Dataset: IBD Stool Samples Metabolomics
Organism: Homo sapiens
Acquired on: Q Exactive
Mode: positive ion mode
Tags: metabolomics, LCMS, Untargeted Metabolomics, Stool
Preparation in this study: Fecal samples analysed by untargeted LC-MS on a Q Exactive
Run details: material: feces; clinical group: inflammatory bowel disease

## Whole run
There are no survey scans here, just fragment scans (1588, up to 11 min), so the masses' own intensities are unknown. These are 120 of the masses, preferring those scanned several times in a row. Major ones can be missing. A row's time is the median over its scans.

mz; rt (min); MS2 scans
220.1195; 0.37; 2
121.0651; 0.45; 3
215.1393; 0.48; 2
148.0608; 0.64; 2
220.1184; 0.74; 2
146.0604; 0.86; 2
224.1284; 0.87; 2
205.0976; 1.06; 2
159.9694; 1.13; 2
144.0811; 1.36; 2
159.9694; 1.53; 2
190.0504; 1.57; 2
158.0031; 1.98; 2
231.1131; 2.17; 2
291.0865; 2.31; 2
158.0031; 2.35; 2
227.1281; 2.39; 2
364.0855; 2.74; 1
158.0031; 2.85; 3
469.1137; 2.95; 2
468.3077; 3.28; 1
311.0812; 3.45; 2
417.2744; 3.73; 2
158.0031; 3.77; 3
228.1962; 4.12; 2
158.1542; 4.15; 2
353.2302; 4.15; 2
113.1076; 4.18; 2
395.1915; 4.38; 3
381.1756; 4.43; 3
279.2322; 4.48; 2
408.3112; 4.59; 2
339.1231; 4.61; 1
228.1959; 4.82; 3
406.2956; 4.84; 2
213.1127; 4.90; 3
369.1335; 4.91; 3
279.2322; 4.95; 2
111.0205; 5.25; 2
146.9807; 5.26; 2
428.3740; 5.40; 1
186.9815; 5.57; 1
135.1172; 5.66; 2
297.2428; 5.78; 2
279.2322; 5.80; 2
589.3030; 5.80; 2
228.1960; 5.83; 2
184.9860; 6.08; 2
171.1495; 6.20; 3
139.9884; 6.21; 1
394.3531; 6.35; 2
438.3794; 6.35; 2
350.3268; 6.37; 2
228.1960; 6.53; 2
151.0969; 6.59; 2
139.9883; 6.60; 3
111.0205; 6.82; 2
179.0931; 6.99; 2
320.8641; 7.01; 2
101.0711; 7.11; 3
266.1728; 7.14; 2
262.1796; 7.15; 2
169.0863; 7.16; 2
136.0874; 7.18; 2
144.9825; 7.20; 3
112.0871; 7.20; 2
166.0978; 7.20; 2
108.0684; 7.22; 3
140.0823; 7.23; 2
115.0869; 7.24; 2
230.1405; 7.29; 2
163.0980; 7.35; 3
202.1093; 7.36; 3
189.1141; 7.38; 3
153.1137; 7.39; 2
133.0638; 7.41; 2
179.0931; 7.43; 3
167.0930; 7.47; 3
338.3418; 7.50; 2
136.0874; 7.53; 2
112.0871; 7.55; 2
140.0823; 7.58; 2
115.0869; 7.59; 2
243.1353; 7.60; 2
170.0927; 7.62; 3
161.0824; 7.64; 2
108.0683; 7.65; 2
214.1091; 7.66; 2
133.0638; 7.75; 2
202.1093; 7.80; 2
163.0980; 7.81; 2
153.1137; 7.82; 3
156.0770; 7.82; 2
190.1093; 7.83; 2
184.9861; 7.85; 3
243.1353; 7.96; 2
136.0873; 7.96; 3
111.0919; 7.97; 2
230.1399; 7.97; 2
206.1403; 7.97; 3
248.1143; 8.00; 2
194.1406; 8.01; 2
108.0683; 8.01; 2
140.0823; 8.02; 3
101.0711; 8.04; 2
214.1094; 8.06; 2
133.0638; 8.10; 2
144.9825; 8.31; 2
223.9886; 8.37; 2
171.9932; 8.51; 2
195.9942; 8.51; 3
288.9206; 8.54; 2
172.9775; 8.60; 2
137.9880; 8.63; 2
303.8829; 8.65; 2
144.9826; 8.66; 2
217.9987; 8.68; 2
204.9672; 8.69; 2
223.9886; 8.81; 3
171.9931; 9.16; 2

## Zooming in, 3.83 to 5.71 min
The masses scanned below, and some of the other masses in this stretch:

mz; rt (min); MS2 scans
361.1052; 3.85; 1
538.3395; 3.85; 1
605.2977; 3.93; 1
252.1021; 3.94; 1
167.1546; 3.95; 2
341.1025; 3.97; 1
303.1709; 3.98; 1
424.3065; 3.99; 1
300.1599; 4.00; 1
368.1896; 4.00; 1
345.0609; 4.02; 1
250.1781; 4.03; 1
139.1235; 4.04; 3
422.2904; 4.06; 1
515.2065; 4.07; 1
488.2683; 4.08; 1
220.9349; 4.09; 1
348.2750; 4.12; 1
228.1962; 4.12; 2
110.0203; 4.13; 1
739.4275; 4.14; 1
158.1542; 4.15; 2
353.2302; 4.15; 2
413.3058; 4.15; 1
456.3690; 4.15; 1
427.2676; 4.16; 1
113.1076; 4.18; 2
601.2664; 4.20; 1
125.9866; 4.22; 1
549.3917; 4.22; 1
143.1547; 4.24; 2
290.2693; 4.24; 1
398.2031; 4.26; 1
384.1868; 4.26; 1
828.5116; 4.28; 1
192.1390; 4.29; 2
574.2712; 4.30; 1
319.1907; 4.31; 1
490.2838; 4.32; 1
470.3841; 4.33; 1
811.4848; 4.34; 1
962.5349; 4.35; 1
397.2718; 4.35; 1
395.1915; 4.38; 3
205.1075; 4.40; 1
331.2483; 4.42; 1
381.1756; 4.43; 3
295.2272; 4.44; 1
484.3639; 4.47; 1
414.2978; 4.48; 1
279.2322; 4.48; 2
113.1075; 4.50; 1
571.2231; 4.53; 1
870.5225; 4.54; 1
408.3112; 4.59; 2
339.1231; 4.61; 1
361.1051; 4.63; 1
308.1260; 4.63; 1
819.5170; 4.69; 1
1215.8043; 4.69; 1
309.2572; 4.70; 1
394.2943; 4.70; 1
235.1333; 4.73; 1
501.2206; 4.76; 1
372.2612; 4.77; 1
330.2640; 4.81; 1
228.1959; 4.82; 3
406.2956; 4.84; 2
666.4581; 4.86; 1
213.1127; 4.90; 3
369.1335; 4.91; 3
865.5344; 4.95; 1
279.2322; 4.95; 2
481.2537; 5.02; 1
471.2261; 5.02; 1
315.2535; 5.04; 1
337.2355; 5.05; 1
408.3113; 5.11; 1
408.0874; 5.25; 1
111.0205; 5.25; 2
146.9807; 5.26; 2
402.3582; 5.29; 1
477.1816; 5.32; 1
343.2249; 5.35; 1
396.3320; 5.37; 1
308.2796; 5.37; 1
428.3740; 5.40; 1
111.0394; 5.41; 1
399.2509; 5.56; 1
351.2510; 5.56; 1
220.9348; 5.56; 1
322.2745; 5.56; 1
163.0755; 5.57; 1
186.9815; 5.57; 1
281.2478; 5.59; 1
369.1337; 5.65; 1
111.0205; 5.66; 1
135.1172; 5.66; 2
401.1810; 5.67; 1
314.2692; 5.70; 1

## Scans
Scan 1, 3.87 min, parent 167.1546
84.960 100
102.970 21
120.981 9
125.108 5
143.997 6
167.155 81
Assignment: Tentative composition C10H19N2+. The call may need more than this one scan. Much of the strong signal is not assigned to this ion.

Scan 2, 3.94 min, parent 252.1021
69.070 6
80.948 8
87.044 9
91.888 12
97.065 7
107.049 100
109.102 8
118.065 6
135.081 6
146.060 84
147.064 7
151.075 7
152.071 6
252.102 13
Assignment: C16H14NO2+; most likely C16H13NO2 as [M+H]+. No structure assigned. Confidence 0.75.
Structure candidates for C16H13NO2 [M+H]+, most likely first:
  1-[(4-hydroxyphenyl)methyl]indole-3-carbaldehyde, O=Cc1cn(Cc2ccc(O)cc2)c2ccccc12 0.18
  other 0.82
Peak assignments:
  m/z 87.044 C4H7O2+ (C12H7N lost)
  m/z 97.065 C6H9O+ (C10H5NO lost)
  m/z 107.049 C7H7O+ (C9H7NO lost)
  m/z 118.065 C8H8N+ (C8H6O2 lost)
  m/z 146.060 C9H8NO+ (C7H6O lost)
  m/z 152.071 C8H10NO2+ (C8H4 lost)
  m/z 252.102 C16H14NO2+ precursor

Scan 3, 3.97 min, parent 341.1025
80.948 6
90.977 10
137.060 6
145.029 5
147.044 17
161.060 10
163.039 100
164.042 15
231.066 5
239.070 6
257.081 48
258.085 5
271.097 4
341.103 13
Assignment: C19H17O6+; most likely C19H16O6 as [M+H]+. No structure assigned. Confidence 0.96.
Structure candidates for C19H16O6 [M+H]+, most likely first:
  tetrahydroxycurcumin, O=C(C=Cc1ccc(O)c(O)c1)CC(=O)C=Cc1ccc(O)c(O)c1 0.49
  O=C(C=Cc1cc(O)ccc1O)CC(=O)C=Cc1cccc(O)c1O 0.05
  O=C(C=Cc1ccc(O)c(O)c1)CC(=O)C=Cc1cc(O)ccc1O 0.04
  other 0.42
Peak assignments:
  m/z 137.060 C8H9O2+
  m/z 145.029 C9H5O2+ (C10H12O4 lost)
  m/z 147.044 C9H7O2+ (C10H10O4 lost)
  m/z 161.060 C10H9O2+ (C9H8O4 lost)
  m/z 163.039 C9H7O3+ (C10H10O3 lost)
  m/z 231.066 C13H11O4+ (C6H6O2 lost)
  m/z 239.070 C15H11O3+ (C4H6O3 lost)
  m/z 257.081 C15H13O4+ (C4H4O2 lost)
  m/z 271.097 C16H15O4+ (C3H2O2 lost)
  m/z 341.103 C19H17O6+ precursor

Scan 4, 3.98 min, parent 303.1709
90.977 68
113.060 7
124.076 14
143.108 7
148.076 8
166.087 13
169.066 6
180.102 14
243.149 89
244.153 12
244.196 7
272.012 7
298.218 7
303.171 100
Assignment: C17H23N2O3+; most likely C17H22N2O3 as [M+H]+. No structure assigned. Confidence 0.87.
Structure candidates for C17H22N2O3 [M+H]+, most likely first:
  CCC1=C(C)C(=O)NC1=Cc1[nH]c(C)c(CCC(=O)O)c1C 0.29
  other 0.71
Peak assignments:
  m/z 113.060 C6H9O2+ (C11H14N2O lost)
  m/z 124.076 C7H10NO+ (C10H13NO2 lost)
  m/z 148.076 C9H10NO+ (C8H13NO2 lost)
  m/z 166.087 C9H12NO2+ (C8H11NO lost)
  m/z 169.066 C12H9O+ (C5H14N2O2 lost)
  m/z 180.102 C10H14NO2+ (C7H9NO lost)
  m/z 243.149 C15H19N2O+ (C2H4O2 lost)
  m/z 303.171 C17H23N2O3+ precursor

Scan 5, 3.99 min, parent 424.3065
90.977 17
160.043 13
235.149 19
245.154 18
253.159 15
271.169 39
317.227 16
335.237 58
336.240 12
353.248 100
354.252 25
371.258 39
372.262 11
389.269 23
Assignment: [M+NH4]+ of C24H38O5; best candidate, uncertain: 7-Ketodeoxycholic acid, CC(CCC(=O)O)C1CCC2C3C(=O)CC4CC(O)CCC4(C)C3CC(O)C12C. Confidence 0.65.
Structure candidates for C24H38O5 [M+NH4]+, most likely first:
  7-Ketodeoxycholic acid, CC(CCC(=O)O)C1CCC2C3C(=O)CC4CC(O)CCC4(C)C3CC(O)C12C 0.65
  other 0.35
Peak assignments:
  m/z 335.237 C24H31O+
  m/z 353.248 C24H33O2+
  m/z 371.258 C24H35O3+ (2 H2O + NH3 lost)
  m/z 389.269 C24H37O4+ (H2O + NH3 lost)

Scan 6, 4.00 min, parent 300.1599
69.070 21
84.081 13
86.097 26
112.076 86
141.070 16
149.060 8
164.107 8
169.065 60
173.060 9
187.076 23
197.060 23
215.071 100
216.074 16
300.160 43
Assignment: [M+H]+ of C18H21NO3; best candidate, uncertain: O=C(C=CC=CC=Cc1ccc(O)c(O)c1)N1CCCCC1. Confidence 0.56.
Structure candidates for C18H21NO3 [M+H]+, most likely first:
  O=C(C=CC=CC=Cc1ccc(O)c(O)c1)N1CCCCC1 0.56
  other 0.44
Peak assignments:
  m/z 69.070 C5H9+
  m/z 84.081 C5H10N+
  m/z 86.097 C5H12N+
  m/z 112.076 C6H10NO+ (C12H12O2 lost)
  m/z 141.070 C11H9+ (C7H13NO3 lost)
  m/z 149.060 C9H9O2+ (C9H13NO lost)
  m/z 164.107 C10H14NO+ (C8H8O2 lost)
  m/z 169.065 C12H9O+ (C6H13NO2 lost)
  m/z 173.060 C11H9O2+ (C7H13NO lost)
  m/z 187.076 C12H11O2+ (C6H11NO lost)
  m/z 197.060 C13H9O2+ (C5H13NO lost)
  m/z 215.071 C13H11O3+ (C5H11N lost)
  m/z 300.160 C18H22NO3+ precursor

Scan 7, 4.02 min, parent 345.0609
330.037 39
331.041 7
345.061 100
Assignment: The ion is C17H13O8+. Confidence 0.99. Likely class: Flavonoids.
Peak assignments:
  m/z 330.037 C16H10O8+•
  m/z 345.061 C17H13O8+ precursor

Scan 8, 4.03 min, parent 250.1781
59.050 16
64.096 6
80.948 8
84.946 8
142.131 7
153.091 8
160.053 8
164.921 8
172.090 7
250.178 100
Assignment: The ion is C13H25NNaO2+. This ion alone may not settle the call.

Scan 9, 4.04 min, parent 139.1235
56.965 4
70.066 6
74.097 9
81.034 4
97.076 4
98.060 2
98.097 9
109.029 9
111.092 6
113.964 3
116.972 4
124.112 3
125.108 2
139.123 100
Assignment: Tentative composition C8H15N2+. The call may need more than this one scan. Confidence 0.73.
Peak assignments:
  m/z 70.066 C4H8N+ (C4H7N lost)
  m/z 74.097 C4H12N+ (C4H3N lost)
  m/z 97.076 C5H9N2+ (C3H6 lost)
  m/z 98.097 C6H12N+ (C2H3N lost)
  m/z 111.092 C6H11N2+ (C2H4 lost)
  m/z 125.108 C7H13N2+ (CH2 lost)
  m/z 139.123 C8H15N2+ precursor

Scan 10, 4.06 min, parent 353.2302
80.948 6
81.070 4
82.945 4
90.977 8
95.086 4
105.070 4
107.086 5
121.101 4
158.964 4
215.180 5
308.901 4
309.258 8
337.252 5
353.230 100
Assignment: Tentative composition C18H34NaO5+. A better scan would help confirm this. Confidence 0.74.
Peak assignments:
  m/z 81.070 C6H9+
  m/z 95.086 C7H11+
  m/z 105.070 C8H9+
  m/z 107.086 C8H11+
  m/z 121.101 C9H13+
  m/z 215.180 C16H23+
  m/z 353.230 C18H34NaO5+ precursor

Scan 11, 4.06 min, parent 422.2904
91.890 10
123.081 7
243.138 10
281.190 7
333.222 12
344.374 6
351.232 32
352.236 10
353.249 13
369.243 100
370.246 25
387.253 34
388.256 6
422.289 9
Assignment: C24H40NO5+; most likely C24H36O5 as [M+NH4]+. No structure assigned. Confidence 0.94.
Structure candidates for C24H36O5 [M+NH4]+, most likely first:
  3a-7,12-diketo-cholanic-acid, CC(CCC(=O)O)C1CCC2C3C(=O)CC4CC(O)CCC4(C)C3CC(=O)C12C 0.15
  3alpha,12alpha-Dihydroxy-6-oxo-5beta-chol-7-en-24-oic Acid, CC(CCC(=O)O)C1CCC2C3=CC(=O)C4CC(O)CCC4(C)C3CC(O)C21C 0.06
  6,7-diketolithocholic acid, CC(CCC(=O)O)C1CCC2C3C(=O)C(=O)C4CC(O)CCC4(C)C3CCC12C 0.05
  other 0.74
Peak assignments:
  m/z 123.081 C8H11O+
  m/z 333.222 C24H29O+
  m/z 351.232 C24H31O2+
  m/z 369.243 C24H33O3+ (2 H2O + NH3 lost)
  m/z 387.253 C24H35O4+ (H2O + NH3 lost)
  m/z 422.289 C24H40NO5+ precursor

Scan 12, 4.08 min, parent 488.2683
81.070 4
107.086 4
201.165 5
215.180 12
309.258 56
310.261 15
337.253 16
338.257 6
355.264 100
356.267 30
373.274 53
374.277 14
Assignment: C24H42NO7S+; most likely C24H38O7S as [M+NH4]+. No structure assigned.

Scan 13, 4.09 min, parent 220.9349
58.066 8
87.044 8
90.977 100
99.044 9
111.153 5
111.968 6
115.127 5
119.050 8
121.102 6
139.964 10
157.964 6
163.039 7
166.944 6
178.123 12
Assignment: Reads as inorganic or metal-containing ion. Confidence 0.80.

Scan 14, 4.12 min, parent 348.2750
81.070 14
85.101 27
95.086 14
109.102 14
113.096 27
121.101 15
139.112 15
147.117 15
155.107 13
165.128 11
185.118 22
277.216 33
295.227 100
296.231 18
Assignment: A weak lead: FA 18:1;O3, C18H34O5, [M+NH4]+. Confidence 0.56.
Peak assignments:
  m/z 81.070 C6H9+
  m/z 85.101 C6H13+
  m/z 95.086 C7H11+
  m/z 109.102 C8H13+
  m/z 113.096 C7H13O+
  m/z 121.101 C9H13+
  m/z 139.112 C9H15O+
  m/z 147.117 C11H15+
  m/z 155.107 C9H15O2+
  m/z 165.128 C11H17O+
  m/z 185.118 C10H17O3+
  m/z 277.216 C18H29O2+
  m/z 295.227 C18H31O3+ (2 H2O + NH3 lost)

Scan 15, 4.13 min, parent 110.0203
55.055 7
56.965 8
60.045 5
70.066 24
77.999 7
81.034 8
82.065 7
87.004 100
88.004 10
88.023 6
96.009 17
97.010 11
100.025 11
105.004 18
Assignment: Reads as inorganic or metal-containing ion. Confidence 0.91.

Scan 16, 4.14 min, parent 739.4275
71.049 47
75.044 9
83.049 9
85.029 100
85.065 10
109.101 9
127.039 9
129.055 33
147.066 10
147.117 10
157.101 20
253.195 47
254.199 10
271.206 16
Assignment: [M+H]+ of C39H62O13; a weak lead is CC1OC(OC2C(OC3CCC4(C)C(=CCC5C4CCC4(C)C5CC5OC6(CCC(CO)CO6)C(C)C54)C3)OC(CO)C(O)C2O)C(O)C(O)C1O or something close to it. Confidence 0.52.
Peak assignments:
  m/z 71.049 C4H7O+
  m/z 75.044 C3H7O2+
  m/z 83.049 C5H7O+
  m/z 85.029 C4H5O2+
  m/z 85.065 C5H9O+
  m/z 109.101 C8H13+
  m/z 127.039 C6H7O3+
  m/z 129.055 C6H9O3+
  m/z 147.066 C6H11O4+
  m/z 147.117 C11H15+
  m/z 157.101 C12H13+
  m/z 253.195 C19H25+
  m/z 271.206 C19H27O+

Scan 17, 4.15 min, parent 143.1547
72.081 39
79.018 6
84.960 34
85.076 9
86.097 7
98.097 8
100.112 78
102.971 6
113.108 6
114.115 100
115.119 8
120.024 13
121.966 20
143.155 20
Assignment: C8H19N2+; most likely C8H18N2 as [M+H]+. No structure assigned. Confidence 0.74.
Peak assignments:
  m/z 72.081 C4H10N+ (C4H9N lost)
  m/z 85.076 C4H9N2+ (C4H10 lost)
  m/z 86.097 C5H12N+ (C3H7N lost)
  m/z 98.097 C6H12N+ (C2H7N lost)
  m/z 100.112 C6H14N+ (C2H5N lost)
  m/z 113.108 C6H13N2+ (C2H6 lost)
  m/z 143.155 C8H19N2+ precursor

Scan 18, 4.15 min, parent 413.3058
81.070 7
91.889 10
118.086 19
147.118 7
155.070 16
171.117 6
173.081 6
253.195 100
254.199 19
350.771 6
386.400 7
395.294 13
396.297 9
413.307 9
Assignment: Tentative composition C27H41O3+. Confidence 0.88.
Peak assignments:
  m/z 81.070 C6H9+
  m/z 147.118 C11H15+
  m/z 155.070 C8H11O3+
  m/z 171.117 C13H15+
  m/z 253.195 C19H25+ (C8H16O3 lost)
  m/z 395.294 C27H39O2+ (H2O lost)
  m/z 413.307 C27H41O3+ precursor

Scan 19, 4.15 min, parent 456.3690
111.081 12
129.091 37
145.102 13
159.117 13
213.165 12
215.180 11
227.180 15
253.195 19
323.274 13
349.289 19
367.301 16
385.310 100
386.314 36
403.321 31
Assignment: [M+NH4]+ of C26H46O5; a weak lead is CC(O)C(O)CCC(C)C1CCC2C3C(O)CC4CC(O)CCC4(C)C3CC(O)C12C or something close to it. Confidence 0.52.
Structure candidates for C26H46O5 [M+NH4]+, most likely first:
  CC(O)C(O)CCC(C)C1CCC2C3C(O)CC4CC(O)CCC4(C)C3CC(O)C12C 0.22
  CC(CCC(O)CCO)C1CCC2C3C(O)CC4CC(O)CCC4(C)C3CC(O)C12C 0.13
  other 0.65
Peak assignments:
  m/z 111.081 C7H11O+
  m/z 129.091 C7H13O2+
  m/z 145.102 C11H13+
  m/z 159.117 C12H15+
  m/z 213.165 C16H21+
  m/z 215.180 C16H23+
  m/z 227.180 C17H23+
  m/z 323.274 C24H35+
  m/z 367.301 C26H39O+
  m/z 385.310 C26H41O2+
  m/z 403.321 C26H43O3+ (2 H2O + NH3 lost)

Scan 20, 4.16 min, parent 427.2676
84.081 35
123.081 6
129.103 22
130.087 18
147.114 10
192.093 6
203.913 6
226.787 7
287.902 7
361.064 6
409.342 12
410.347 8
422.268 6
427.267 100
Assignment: Low-mass fragments fit 130.087 C6H12NO2+, 129.103 C6H13N2O+, 84.081 C5H10N+.

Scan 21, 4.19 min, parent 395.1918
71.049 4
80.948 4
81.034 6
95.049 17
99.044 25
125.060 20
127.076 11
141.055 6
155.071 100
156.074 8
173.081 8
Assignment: C17H31O10+; most likely C17H30O10 as [M+H]+. No structure assigned. Confidence 0.77.
Structure candidates for C17H30O10 [M+H]+, most likely first:
  COCC1OC(OC2C3COC(O3)C(OC)C2OC)C(OC)C(OC)C1O (in silico) 0.10
  COCC1OC(OC2C3COC(O3)C(O)C2OC)C(OC)C(OC)C1OC (in silico) 0.03
  COCC1OC(OC2C=C(OC)C(O)OC2CO)C(OC)C(OC)C1OC 0.03
  COCC1OC(OC2C3COC(O3)C(OC)C2OC)C(O)C(OC)C1OC (in silico) 0.03
  other 0.81
Peak assignments:
  m/z 71.049 C4H7O+
  m/z 81.034 C5H5O+
  m/z 95.049 C6H7O+
  m/z 99.044 C5H7O2+
  m/z 125.060 C7H9O2+
  m/z 127.076 C7H11O2+
  m/z 141.055 C7H9O3+
  m/z 155.071 C8H11O3+
  m/z 173.081 C8H13O4+

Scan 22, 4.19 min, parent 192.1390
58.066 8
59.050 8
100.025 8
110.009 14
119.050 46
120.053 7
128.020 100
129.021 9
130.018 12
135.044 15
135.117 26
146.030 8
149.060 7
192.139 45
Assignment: Tentative composition C12H18NO+. Much of the strong signal is not assigned to this ion.

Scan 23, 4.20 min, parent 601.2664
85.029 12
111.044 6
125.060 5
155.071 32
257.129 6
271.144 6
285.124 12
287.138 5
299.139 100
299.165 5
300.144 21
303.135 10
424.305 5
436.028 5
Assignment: C33H37N4O7+; most likely C33H36N4O7 as [M+H]+. No structure assigned. Confidence 0.89. Likely class: Tetrapyrroles and derivatives.
Peak assignments:
  m/z 85.029 C4H5O2+
  m/z 111.044 C6H7O2+
  m/z 125.060 C7H9O2+
  m/z 155.071 C8H11O3+
  m/z 257.129 C15H17N2O2+
  m/z 271.144 C16H19N2O2+
  m/z 285.124 C16H17N2O3+
  m/z 299.139 C17H19N2O3+
  m/z 299.165 C19H23O3+
  m/z 303.135 C16H19N2O4+

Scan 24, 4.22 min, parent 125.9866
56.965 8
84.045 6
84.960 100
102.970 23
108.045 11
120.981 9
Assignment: Reads as calcium adduct ion (CaC3H4NO2+). Confidence 0.65.

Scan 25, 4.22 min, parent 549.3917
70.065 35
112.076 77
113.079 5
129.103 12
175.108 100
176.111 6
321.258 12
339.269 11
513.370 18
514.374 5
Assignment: C31H53N2O6+; most likely C31H52N2O6 as [M+H]+. No structure assigned. Confidence 0.97. Likely class: Steroids and steroid derivatives.
Structure candidates for C31H52N2O6 [M+H]+, most likely first:
  CC(=O)NC(CCCNC(=O)CCC(C)C1CCC2C3CCC4CC(O)CCC4(C)C3CC(O)C12C)C(=O)O 0.17
  CC(=O)NC(CCCNC(=O)CCC(C)C1CCC2C3C(O)CC4CC(O)CCC4(C)C3CCC12C)C(=O)O 0.14
  CC(=O)NCCCC(NC(=O)CCC(C)C1CCC2C3CCC4CC(O)CCC4(C)C3CC(O)C12C)C(=O)O (in silico) 0.11
  CC(=O)NC(CCCNC(=O)CCC(C)C1CCC2C3CC(O)C4CC(O)CCC4(C)C3CCC12C)C(=O)O 0.09
  other 0.49
Peak assignments:
  m/z 70.065 C4H8N+
  m/z 112.076 C6H10NO+
  m/z 129.103 C6H13N2O+
  m/z 175.108 C7H15N2O3+
  m/z 339.269 C24H35O+
  m/z 513.370 C31H49N2O4+ (2 H2O lost)

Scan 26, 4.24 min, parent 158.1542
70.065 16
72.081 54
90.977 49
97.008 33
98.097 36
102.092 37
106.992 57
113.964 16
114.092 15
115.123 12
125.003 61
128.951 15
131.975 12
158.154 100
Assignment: Tentative composition C9H20NO+. Much of the strong signal is not assigned to this ion.

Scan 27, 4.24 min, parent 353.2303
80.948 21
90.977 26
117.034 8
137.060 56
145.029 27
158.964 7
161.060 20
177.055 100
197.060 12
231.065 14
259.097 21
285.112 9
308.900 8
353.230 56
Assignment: Comes out with scan 14, and the two masses fit one molecule, C18H34O5, as [M+NH4]+ there and [M+Na]+ here. That would make the ion C18H34NaO5+.

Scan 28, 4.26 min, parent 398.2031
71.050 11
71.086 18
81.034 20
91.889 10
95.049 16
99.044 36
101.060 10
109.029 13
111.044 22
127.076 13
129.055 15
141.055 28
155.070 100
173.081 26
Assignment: C16H32NO10+; most likely C16H28O10 as [M+NH4]+. No structure assigned. Confidence 0.79.
Peak assignments:
  m/z 71.050 C4H7O+
  m/z 71.086 C5H11+
  m/z 81.034 C5H5O+
  m/z 95.049 C6H7O+
  m/z 99.044 C5H7O2+
  m/z 101.060 C5H9O2+
  m/z 109.029 C6H5O2+
  m/z 111.044 C6H7O2+
  m/z 127.076 C7H11O2+
  m/z 129.055 C6H9O3+
  m/z 141.055 C7H9O3+
  m/z 155.070 C8H11O3+
  m/z 173.081 C8H13O4+

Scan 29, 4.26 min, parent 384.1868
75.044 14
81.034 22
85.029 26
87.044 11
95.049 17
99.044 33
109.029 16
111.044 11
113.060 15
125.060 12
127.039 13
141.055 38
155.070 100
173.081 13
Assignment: C15H30NO10+; most likely C15H26O10 as [M+NH4]+. No structure assigned. Confidence 0.84.
Peak assignments:
  m/z 75.044 C3H7O2+
  m/z 81.034 C5H5O+
  m/z 85.029 C4H5O2+
  m/z 87.044 C4H7O2+
  m/z 95.049 C6H7O+
  m/z 99.044 C5H7O2+
  m/z 109.029 C6H5O2+
  m/z 111.044 C6H7O2+
  m/z 113.060 C6H9O2+
  m/z 125.060 C7H9O2+
  m/z 127.039 C6H7O3+
  m/z 141.055 C7H9O3+
  m/z 155.070 C8H11O3+
  m/z 173.081 C8H13O4+

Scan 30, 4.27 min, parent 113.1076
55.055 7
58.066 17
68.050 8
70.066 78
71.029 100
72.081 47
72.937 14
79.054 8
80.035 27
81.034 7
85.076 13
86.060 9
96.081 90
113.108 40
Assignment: The ion is C6H13N2+. Confidence 1.00.
Peak assignments:
  m/z 55.055 C4H7+ (C2H6N2 lost)
  m/z 58.066 C3H8N+ (C3H5N lost)
  m/z 68.050 C4H6N+ (C2H7N lost)
  m/z 70.066 C4H8N+ (C2H5N lost)
  m/z 72.081 C4H10N+ (C2H3N lost)
  m/z 85.076 C4H9N2+ (C2H4 lost)
  m/z 96.081 C6H10N+ (NH3 lost)
  m/z 113.108 C6H13N2+ precursor

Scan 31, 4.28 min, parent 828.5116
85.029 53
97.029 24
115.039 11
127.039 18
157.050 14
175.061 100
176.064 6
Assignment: C43H74NO14+; most likely C43H70O14 as [M+NH4]+. No structure assigned. Confidence 0.87.
Peak assignments:
  m/z 85.029 C4H5O2+
  m/z 97.029 C5H5O2+
  m/z 115.039 C5H7O3+
  m/z 127.039 C6H7O3+
  m/z 157.050 C7H9O4+
  m/z 175.061 C7H11O5+

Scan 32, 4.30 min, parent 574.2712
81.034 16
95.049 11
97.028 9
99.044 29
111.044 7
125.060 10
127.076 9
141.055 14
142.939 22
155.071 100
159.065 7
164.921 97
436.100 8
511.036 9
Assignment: Tentative composition C23H44NO15+. Confidence 0.54.
Structure candidates for C23H40O15 [M+NH4]+, most likely first:
  CC12COCC3C(CO)OC(C)(OC4C(CO)OC(C)(OC(C(CO)O1)C(O)C2O)C(O)C4O)C(O)C3O 0.08
  C=CCCCC1OC(CO)C(OC2OC(CO)C(OC3OC(CO)C(O)C(O)C3O)C(O)C2O)C(O)C1O 0.06
  CCC=CCCOC1OC(COC2OCC(O)C(O)C2O)C(O)C(O)C1OC1OC(CO)C(O)C(O)C1O 0.06
  2-O-[6-O-octanoyl-glucosyl-(1->6)-glucosyl]-glyceric acid, CCCCCCCC(=O)OCC1OC(OCC2OC(OC(CO)C(=O)O)C(O)C(O)C2O)C(O)C(O)C1O 0.04
  other 0.76
Peak assignments:
  m/z 81.034 C5H5O+
  m/z 95.049 C6H7O+
  m/z 97.028 C5H5O2+
  m/z 99.044 C5H7O2+
  m/z 111.044 C6H7O2+
  m/z 125.060 C7H9O2+
  m/z 127.076 C7H11O2+
  m/z 141.055 C7H9O3+
  m/z 155.071 C8H11O3+
  m/z 159.065 C7H11O4+

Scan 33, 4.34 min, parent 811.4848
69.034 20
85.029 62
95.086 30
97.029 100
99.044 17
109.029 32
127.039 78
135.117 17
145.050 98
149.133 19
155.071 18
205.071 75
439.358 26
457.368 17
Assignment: C43H71O14+; most likely C43H70O14 as [M+H]+. No structure assigned. Confidence 0.96.
Peak assignments:
  m/z 69.034 C4H5O+
  m/z 85.029 C4H5O2+
  m/z 95.086 C7H11+
  m/z 97.029 C5H5O2+
  m/z 99.044 C5H7O2+
  m/z 109.029 C6H5O2+
  m/z 127.039 C6H7O3+
  m/z 135.117 C10H15+
  m/z 145.050 C6H9O4+
  m/z 149.133 C11H17+
  m/z 155.071 C8H11O3+
  m/z 205.071 C8H13O6+
  m/z 439.358 C30H47O2+
  m/z 457.368 C30H49O3+

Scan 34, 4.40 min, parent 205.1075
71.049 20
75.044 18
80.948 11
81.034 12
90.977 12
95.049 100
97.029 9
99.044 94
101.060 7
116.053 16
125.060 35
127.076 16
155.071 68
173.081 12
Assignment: The ion is C9H17O5+. Confidence 0.99.
Peak assignments:
  m/z 71.049 C4H7O+ (C5H10O4 lost)
  m/z 75.044 C3H7O2+ (C6H10O3 lost)
  m/z 81.034 C5H5O+
  m/z 95.049 C6H7O+
  m/z 97.029 C5H5O2+
  m/z 99.044 C5H7O2+ (C4H10O3 lost)
  m/z 101.060 C5H9O2+ (C4H8O3 lost)
  m/z 125.060 C7H9O2+
  m/z 127.076 C7H11O2+ (C2H6O3 lost)
  m/z 155.071 C8H11O3+
  m/z 173.081 C8H13O4+ (CH4O lost)

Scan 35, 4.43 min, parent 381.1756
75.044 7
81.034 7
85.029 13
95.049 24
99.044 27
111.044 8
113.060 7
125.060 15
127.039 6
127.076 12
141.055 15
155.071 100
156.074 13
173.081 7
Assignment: The ion is C16H29O10+. Confidence 0.98.
Peak assignments:
  m/z 75.044 C3H7O2+
  m/z 81.034 C5H5O+
  m/z 85.029 C4H5O2+
  m/z 95.049 C6H7O+
  m/z 99.044 C5H7O2+
  m/z 111.044 C6H7O2+
  m/z 113.060 C6H9O2+
  m/z 125.060 C7H9O2+
  m/z 127.039 C6H7O3+
  m/z 127.076 C7H11O2+
  m/z 141.055 C7H9O3+
  m/z 155.071 C8H11O3+
  m/z 173.081 C8H13O4+

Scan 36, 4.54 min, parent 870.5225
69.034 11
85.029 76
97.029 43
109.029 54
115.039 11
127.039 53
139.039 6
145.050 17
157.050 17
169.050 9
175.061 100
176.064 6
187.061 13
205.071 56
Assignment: C45H76NO15+; most likely C45H72O15 as [M+NH4]+. No structure assigned. Confidence 0.91.
Peak assignments:
  m/z 69.034 C4H5O+
  m/z 85.029 C4H5O2+
  m/z 97.029 C5H5O2+
  m/z 109.029 C6H5O2+
  m/z 115.039 C5H7O3+
  m/z 127.039 C6H7O3+
  m/z 139.039 C7H7O3+
  m/z 145.050 C6H9O4+
  m/z 157.050 C7H9O4+
  m/z 169.050 C8H9O4+
  m/z 175.061 C7H11O5+
  m/z 187.061 C8H11O5+
  m/z 205.071 C8H13O6+

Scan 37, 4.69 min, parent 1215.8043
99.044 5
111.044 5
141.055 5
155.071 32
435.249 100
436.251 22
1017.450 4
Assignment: Low-mass fragments fit 155.071 C8H11O3+, 111.044 C6H7O2+.

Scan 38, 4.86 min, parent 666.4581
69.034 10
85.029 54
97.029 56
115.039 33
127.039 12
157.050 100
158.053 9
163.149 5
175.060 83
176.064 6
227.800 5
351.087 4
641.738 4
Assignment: C37H64NO9+; most likely C37H60O9 as [M+NH4]+. No structure assigned. Confidence 0.94.
Peak assignments:
  m/z 69.034 C4H5O+
  m/z 85.029 C4H5O2+
  m/z 97.029 C5H5O2+
  m/z 115.039 C5H7O3+
  m/z 127.039 C6H7O3+
  m/z 157.050 C7H9O4+
  m/z 163.149 C12H19+
  m/z 175.060 C7H11O5+

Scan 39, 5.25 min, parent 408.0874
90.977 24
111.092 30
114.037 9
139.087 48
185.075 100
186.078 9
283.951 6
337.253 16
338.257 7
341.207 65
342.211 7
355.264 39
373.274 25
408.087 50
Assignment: Low-mass fragments fit 139.087 C7H11N2O+, 111.092 C6H11N2+.

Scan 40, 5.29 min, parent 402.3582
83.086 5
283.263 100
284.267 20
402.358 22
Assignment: [M]+ of C23H48NO4; a weak lead is 2-hexadecanoyloxyethyl-bis(2-hydroxyethyl)-methylazanium, CCCCCCCCCCCCCCCC(=O)OCC[N+](C)(CCO)CCO or something close to it. A better scan would help confirm this. Confidence 0.64.
Peak assignments:
  m/z 83.086 C6H11+
  m/z 283.263 C18H35O2+ (C5H13NO2 lost)
  m/z 402.358 C23H48NO4+ precursor

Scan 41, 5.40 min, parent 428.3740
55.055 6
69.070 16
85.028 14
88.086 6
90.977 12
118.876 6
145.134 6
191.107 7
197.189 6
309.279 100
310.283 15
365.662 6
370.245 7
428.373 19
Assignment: The ion is C25H50NO4+. Confidence 0.98.
Peak assignments:
  m/z 55.055 C4H7+
  m/z 69.070 C5H9+
  m/z 85.028 C4H5O2+
  m/z 191.107 C12H15O2+
  m/z 309.279 C20H37O2+ (C5H13NO2 lost)
  m/z 428.373 C25H50NO4+ precursor

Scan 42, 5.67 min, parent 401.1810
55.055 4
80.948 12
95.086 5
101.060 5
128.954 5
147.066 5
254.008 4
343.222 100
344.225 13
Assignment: Low-mass fragments fit 147.066 C6H11O4+, 101.060 C5H9O2+, 95.086 C7H11+.

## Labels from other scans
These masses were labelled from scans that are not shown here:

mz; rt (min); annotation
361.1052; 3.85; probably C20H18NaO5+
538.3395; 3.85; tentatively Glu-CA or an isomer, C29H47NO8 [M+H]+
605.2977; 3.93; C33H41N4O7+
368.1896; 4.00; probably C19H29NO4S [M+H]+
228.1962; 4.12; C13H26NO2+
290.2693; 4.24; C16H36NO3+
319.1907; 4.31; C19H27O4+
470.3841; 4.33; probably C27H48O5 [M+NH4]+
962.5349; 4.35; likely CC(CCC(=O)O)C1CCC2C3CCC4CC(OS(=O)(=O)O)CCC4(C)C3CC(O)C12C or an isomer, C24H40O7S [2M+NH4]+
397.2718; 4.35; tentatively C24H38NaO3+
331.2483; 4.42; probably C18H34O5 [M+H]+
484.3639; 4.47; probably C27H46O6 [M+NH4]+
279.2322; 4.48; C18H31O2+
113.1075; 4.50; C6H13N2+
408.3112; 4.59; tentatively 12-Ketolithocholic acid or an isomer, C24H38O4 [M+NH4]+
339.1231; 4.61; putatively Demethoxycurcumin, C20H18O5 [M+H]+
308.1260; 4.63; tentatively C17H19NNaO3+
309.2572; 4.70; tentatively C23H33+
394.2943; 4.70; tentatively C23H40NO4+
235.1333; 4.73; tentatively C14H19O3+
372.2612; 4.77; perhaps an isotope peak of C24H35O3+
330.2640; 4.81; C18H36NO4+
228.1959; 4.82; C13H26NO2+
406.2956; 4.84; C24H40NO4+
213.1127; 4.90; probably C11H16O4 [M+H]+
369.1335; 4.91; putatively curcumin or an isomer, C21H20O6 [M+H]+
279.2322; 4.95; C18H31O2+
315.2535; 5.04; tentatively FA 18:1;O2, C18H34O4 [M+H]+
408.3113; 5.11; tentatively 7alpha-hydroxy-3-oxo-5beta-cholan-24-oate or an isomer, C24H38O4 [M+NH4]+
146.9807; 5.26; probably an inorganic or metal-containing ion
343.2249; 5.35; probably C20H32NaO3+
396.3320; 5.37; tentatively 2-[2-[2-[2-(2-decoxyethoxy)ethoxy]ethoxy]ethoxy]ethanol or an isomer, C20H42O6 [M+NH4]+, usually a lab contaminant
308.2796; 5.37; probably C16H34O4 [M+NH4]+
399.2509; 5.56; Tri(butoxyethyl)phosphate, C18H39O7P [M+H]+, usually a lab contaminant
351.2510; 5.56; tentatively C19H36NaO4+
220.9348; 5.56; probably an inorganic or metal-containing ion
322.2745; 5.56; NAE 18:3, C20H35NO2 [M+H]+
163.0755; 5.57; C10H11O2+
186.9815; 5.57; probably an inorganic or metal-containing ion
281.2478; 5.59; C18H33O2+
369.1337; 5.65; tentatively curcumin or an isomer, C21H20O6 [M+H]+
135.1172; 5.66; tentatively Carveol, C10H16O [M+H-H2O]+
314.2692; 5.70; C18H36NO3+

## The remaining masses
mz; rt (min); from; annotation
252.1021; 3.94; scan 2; probably C16H13NO2 [M+H]+
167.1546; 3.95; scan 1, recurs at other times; tentatively C10H19N2+ (the spectrum may be mixed) (perhaps background, or a peak's tail)
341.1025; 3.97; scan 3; probably C19H16O6 [M+H]+
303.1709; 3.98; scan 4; probably C17H22N2O3 [M+H]+
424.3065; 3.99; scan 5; tentatively 7-Ketodeoxycholic acid, C24H38O5 [M+NH4]+
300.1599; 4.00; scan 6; tentatively O=C(C=CC=CC=Cc1ccc(O)c(O)c1)N1CCCCC1, C18H21NO3 [M+H]+
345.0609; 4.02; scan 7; C17H13O8+
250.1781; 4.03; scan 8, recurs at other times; probably C13H25NNaO2+ (perhaps background, or a peak's tail)
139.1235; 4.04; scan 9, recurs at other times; tentatively C8H15N2+ (perhaps background, or a peak's tail)
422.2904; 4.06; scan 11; probably C24H36O5 [M+NH4]+
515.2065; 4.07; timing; probably [M+2Na-H]+ of the molecule that gives 488.2683 (C24H38O7S)
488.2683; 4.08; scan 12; probably C24H38O7S [M+NH4]+
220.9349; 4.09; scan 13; probably an inorganic or metal-containing ion
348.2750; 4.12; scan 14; tentatively FA 18:1;O3, C18H34O5 [M+NH4]+
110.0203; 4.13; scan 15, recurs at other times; probably an inorganic or metal-containing ion (perhaps background, or a peak's tail)
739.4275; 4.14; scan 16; tentatively CC1OC(OC2C(OC3CCC4(C)C(=CCC5C4CCC4(C)C5CC5OC6(CCC(CO)CO6)C(C)C54)C3)OC(CO)C(O)C2O)C(O)C(O)C1O or an isomer, C39H62O13 [M+H]+
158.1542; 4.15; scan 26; tentatively C9H20NO+ (the spectrum may be mixed)
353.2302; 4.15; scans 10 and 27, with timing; probably [M+Na]+ of the molecule that gives 348.2750 (tentatively FA 18:1;O3)
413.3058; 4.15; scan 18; tentatively C27H41O3+
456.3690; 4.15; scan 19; tentatively CC(O)C(O)CCC(C)C1CCC2C3C(O)CC4CC(O)CCC4(C)C3CC(O)C12C or an isomer, C26H46O5 [M+NH4]+
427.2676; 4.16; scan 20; unassigned
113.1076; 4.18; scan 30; C6H13N2+
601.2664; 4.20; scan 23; probably C33H36N4O7 [M+H]+
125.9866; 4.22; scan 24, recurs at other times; probably a calcium adduct ion (perhaps background, or a peak's tail)
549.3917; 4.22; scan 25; probably C31H52N2O6 [M+H]+
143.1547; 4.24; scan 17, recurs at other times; probably C8H18N2 [M+H]+ (perhaps background, or a peak's tail)
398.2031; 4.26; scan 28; probably C16H28O10 [M+NH4]+
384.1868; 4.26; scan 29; probably C15H26O10 [M+NH4]+
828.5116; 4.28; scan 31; probably C43H70O14 [M+NH4]+
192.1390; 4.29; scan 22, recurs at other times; tentatively C12H18NO+ (the spectrum may be mixed) (perhaps background, or a peak's tail)
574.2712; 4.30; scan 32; tentatively C23H44NO15+
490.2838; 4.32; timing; probably [M+NH4]+ of the molecule that gives 962.5349 (C24H40O7S)
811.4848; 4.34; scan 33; probably C43H70O14 [M+H]+
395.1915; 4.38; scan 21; probably C17H30O10 [M+H]+
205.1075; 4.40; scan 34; C9H17O5+
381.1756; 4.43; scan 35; C16H29O10+
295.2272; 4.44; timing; probably [M+H-2H2O]+ of the molecule that gives 331.2483 (C18H34O5)
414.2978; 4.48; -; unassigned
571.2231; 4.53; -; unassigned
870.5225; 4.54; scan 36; probably C45H72O15 [M+NH4]+
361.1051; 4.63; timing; probably [M+Na]+ of the molecule that gives 339.1231 (putatively Demethoxycurcumin)
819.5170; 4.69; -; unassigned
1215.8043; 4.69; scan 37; unassigned
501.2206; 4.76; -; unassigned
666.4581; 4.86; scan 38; probably C37H60O9 [M+NH4]+
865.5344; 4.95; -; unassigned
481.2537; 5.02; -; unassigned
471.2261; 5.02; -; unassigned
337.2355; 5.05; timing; probably [M+Na]+ of the molecule that gives 315.2535 (tentatively FA 18:1;O2)
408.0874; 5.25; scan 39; unassigned
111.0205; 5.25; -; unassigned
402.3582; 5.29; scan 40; tentatively 2-hexadecanoyloxyethyl-bis(2-hydroxyethyl)-methylazanium or an isomer, C23H48NO4 [M]+, usually a lab contaminant
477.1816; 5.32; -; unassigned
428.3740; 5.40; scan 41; C25H50NO4+
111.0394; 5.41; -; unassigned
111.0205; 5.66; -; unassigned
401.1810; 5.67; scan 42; unassigned

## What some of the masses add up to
- At 4.08 min, 2 masses probably come from one molecule, C24H38O7S: 488.2683 [M+NH4]+ and 515.2065 [M+2Na-H]+.
- At 4.12 min, 2 masses probably come from one molecule, tentatively FA 18:1;O3 (C18H34O5): 348.2750 [M+NH4]+ and 353.2302 [M+Na]+.
- At 4.35 min, 2 masses probably come from one molecule, likely CC(CCC(=O)O)C1CCC2C3CCC4CC(OS(=O)(=O)O)CCC4(C)C3CC(O)C12C or an isomer (C24H40O7S): 962.5349 [2M+NH4]+ and 490.2838 [M+NH4]+.
- At 4.42 min, 2 masses probably come from one molecule, C18H34O5: 331.2483 [M+H]+ and 295.2272 [M+H-2H2O]+.
- At 4.61 min, 2 masses probably come from one molecule, putatively Demethoxycurcumin (C20H18O5): 339.1231 [M+H]+ and 361.1051 [M+Na]+.
- At 5.04 min, 2 masses probably come from one molecule, tentatively FA 18:1;O2 (C18H34O4): 315.2535 [M+H]+ and 337.2355 [M+Na]+.